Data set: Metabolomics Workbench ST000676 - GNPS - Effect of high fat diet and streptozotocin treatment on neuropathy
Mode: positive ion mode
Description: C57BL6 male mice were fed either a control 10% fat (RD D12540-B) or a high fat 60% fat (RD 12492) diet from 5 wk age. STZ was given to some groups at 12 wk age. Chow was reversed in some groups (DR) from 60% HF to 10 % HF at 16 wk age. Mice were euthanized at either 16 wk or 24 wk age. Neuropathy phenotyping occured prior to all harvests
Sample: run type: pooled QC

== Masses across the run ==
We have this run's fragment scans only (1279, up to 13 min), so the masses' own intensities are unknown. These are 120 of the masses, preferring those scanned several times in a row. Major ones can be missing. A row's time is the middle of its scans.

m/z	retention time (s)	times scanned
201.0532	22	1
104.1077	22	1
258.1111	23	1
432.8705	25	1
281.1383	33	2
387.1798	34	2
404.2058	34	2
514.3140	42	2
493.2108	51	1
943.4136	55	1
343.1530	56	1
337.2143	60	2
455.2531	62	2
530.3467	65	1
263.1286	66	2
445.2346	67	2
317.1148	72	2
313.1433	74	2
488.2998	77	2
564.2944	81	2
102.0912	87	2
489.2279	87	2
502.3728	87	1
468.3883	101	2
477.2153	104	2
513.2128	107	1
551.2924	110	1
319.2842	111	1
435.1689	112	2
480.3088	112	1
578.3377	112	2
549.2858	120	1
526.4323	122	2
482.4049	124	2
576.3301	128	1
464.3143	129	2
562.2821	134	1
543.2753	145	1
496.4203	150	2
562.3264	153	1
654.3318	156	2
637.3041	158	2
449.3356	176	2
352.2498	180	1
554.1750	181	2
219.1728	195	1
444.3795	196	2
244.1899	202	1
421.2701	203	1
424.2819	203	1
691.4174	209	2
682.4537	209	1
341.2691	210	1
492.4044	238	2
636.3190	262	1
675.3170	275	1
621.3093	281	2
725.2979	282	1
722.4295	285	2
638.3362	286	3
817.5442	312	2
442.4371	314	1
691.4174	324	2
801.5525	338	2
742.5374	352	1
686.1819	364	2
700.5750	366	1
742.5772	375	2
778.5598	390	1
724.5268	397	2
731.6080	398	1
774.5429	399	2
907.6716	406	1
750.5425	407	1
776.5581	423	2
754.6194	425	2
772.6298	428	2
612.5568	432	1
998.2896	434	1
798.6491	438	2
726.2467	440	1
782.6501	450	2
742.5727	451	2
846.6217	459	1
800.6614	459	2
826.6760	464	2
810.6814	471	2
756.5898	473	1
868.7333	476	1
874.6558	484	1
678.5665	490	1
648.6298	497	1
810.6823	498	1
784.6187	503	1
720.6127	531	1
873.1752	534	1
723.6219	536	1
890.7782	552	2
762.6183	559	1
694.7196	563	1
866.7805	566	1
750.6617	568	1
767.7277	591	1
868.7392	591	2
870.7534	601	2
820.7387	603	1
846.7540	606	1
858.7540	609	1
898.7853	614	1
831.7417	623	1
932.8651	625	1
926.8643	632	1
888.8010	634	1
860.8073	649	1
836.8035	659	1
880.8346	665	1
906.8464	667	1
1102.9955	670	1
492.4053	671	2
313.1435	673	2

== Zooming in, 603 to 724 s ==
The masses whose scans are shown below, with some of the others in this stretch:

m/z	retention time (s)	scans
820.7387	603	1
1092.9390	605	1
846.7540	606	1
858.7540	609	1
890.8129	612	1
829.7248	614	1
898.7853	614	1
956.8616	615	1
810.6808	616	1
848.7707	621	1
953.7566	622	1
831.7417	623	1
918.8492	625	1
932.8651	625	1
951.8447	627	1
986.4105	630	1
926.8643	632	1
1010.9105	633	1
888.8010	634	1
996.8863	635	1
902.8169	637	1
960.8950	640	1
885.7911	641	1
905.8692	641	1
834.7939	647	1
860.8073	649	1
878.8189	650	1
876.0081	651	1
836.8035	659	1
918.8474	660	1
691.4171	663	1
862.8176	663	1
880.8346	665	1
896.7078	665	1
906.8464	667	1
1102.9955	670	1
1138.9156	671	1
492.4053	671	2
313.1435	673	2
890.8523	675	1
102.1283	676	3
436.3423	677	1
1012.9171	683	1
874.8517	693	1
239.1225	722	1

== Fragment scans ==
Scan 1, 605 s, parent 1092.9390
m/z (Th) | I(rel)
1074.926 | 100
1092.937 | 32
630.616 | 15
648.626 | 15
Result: C66H126NO10+; most likely C66H125NO10 as [M+H]+. No structure assigned.
Structure candidates for C66H125NO10 [M+H]+, most likely first: CCCCCCC=CCCCCCCCCCC(=O)OC1C(OCC(NC(=O)C(O)CCCCCCCCCCCCCCCCCCCCCC)C(O)C=CCCCCCCCCCCCCC)OC(CO)C(O)C1O, p=0.15; something else, p=0.85
Peak formulas, by exact mass: 630.616 = C42H80NO2+; 648.626 = C42H82NO3+; 1074.926 = C66H124NO9+ (loss of H2O); 1092.937 = C66H126NO10+ precursor

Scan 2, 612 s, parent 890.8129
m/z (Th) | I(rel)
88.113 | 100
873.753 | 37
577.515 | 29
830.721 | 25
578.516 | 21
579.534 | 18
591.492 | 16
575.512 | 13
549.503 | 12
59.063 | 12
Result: Ion formula C56H108NO6+; adduct and structure open. This scan alone may not settle the call.

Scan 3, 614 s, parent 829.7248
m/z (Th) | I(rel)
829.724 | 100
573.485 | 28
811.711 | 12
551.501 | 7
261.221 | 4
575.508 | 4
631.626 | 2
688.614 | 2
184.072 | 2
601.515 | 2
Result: C53H97O6+; most likely C53H96O6 as [M+H]+. No structure assigned. Likely class: Glycerolipids. This scan alone may not settle the call.
Peak formulas, by exact mass: 261.221 = C18H29O+; 551.501 = C35H67O4+; 573.485 = C37H65O4+; 601.515 = C39H69O4+; 829.724 = C53H97O6+ precursor

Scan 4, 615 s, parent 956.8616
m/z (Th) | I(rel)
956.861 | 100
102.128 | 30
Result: Ion formula probably C61H114NO6+. This scan alone may not settle the call.

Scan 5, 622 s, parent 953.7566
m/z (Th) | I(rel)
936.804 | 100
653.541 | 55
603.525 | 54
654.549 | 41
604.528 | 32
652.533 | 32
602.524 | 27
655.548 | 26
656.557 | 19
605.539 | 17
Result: Ion formula C61H102NaO6+; adduct and structure open. This ion alone may not settle the call.

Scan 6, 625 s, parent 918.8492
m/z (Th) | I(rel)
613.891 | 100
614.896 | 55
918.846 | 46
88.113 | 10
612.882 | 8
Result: Ion formula probably C58H112NO6+. Some main peaks are unassigned, so the spectrum may be mixed.

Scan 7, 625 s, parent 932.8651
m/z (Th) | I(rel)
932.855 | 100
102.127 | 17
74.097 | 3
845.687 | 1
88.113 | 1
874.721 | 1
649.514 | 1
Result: Ion formula probably C59H114NO6+. This scan alone may not settle the call.

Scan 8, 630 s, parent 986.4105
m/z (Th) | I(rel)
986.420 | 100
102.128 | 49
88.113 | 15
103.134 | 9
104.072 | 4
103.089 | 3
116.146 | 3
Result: By mass alone: 102.128 C6H16N+, 88.113 C5H14N+. Formula: undetermined. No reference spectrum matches.

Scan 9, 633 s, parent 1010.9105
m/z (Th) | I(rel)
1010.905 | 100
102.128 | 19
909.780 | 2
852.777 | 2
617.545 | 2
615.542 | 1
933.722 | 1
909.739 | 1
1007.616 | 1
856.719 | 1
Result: Ion formula probably C65H120NO6+. This scan alone may not settle the call.
Peak formulas, by exact mass: 852.777 = C56H102NO4+ (loss of C9H18O2); 1010.905 = C65H120NO6+ precursor

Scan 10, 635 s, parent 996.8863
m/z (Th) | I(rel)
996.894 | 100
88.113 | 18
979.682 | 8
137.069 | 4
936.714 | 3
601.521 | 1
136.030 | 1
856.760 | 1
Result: Ion formula probably C64H116NO6+. The selected precursor is its M+2 isotope peak.

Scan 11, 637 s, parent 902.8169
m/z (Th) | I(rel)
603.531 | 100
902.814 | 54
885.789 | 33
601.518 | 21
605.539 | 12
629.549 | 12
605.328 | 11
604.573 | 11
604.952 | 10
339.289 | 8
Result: Level 3: TG 54:3 | C57H104O6 | [M+NH4]+. Only the total of carbons and double bonds is known.
Peak formulas, by exact mass: 339.289 = C21H39O3+; 601.518 = C39H69O4+; 603.531 = C39H71O4+; 605.539 = C38H71NO4+•; 629.549 = C41H73O4+; 885.789 = C57H105O6+ (loss of NH3); 902.814 = C57H108NO6+ precursor

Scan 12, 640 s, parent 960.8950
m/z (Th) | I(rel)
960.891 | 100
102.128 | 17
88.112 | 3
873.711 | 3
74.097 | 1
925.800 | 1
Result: Ion formula probably C61H118NO6+. This scan alone may not settle the call.

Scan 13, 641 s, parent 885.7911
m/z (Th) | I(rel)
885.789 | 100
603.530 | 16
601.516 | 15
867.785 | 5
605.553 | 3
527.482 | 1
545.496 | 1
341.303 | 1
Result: Appears at about the same time as scan 11, and together they fit one molecule, C57H104O6, as [M+NH4]+ there and [M+H]+ here. So this ion is probably C57H105O6+.

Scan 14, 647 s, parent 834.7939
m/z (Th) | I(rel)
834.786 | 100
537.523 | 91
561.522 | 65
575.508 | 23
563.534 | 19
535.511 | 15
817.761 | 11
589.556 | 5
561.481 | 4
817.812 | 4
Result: Ion formula probably C53H104NO5+.
Peak formulas, by exact mass: 537.523 = C35H69O3+; 561.522 = C37H69O3+; 589.556 = C39H73O3+; 817.761 = C53H101O5+ (loss of NH3); 834.786 = C53H104NO5+ precursor

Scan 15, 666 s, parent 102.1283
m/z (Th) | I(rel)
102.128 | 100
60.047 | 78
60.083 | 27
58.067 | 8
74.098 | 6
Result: Ion formula probably C6H16N+. Possibly formed in the source.

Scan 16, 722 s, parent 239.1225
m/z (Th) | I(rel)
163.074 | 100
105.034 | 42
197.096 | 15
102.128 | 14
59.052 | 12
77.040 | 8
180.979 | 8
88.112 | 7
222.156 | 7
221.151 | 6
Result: By mass alone: 88.112 C5H14N+. Formula: undetermined. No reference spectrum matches.

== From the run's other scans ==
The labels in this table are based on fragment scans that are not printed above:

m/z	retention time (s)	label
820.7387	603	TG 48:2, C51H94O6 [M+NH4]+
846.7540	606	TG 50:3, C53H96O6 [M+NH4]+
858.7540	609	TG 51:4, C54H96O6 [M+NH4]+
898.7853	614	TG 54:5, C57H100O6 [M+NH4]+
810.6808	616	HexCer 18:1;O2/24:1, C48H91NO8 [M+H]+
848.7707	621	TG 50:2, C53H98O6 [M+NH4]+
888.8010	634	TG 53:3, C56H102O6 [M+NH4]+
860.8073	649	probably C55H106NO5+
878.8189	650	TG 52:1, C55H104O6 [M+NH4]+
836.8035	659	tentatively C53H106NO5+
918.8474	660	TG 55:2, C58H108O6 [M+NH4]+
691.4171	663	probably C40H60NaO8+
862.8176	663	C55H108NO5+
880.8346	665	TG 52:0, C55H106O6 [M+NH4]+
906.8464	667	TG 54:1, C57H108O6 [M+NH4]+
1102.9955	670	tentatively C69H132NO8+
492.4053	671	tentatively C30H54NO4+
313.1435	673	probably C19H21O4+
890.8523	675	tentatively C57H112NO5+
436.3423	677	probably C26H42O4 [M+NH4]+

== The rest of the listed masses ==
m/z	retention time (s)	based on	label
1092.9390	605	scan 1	probably C66H125NO10 [M+H]+
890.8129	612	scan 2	probably C56H108NO6+
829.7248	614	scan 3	probably C53H96O6 [M+H]+
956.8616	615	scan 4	tentatively C61H114NO6+
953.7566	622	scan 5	probably C61H102NaO6+
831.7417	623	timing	probably [M+H]+ of the molecule that gives 848.7707 (TG 50:2)
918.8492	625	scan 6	tentatively C58H112NO6+ (the spectrum may be mixed)
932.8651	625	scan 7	tentatively C59H114NO6+
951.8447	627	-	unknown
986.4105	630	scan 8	unknown
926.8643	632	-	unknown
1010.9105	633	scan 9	tentatively C65H120NO6+
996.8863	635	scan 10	perhaps an isotope peak of C64H116NO6+
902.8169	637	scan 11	TG 54:3, C57H104O6 [M+NH4]+
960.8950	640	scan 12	tentatively C61H118NO6+
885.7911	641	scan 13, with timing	probably [M+H]+ of the molecule that gives 902.8169 (TG 54:3)
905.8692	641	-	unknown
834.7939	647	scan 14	tentatively C53H104NO5+
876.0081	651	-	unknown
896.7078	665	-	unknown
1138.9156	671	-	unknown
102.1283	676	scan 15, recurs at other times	tentatively C6H16N+ (perhaps background, or a peak's tail)
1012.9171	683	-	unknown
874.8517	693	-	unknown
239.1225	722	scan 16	unknown

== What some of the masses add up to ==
- At 621 s, 2 masses probably come from one molecule, TG 50:2 (C53H98O6): 848.7707 [M+NH4]+ and 831.7417 [M+H]+.
- At 637 s, 2 masses probably come from one molecule, TG 54:3 (C57H104O6): 902.8169 [M+NH4]+ and 885.7911 [M+H]+.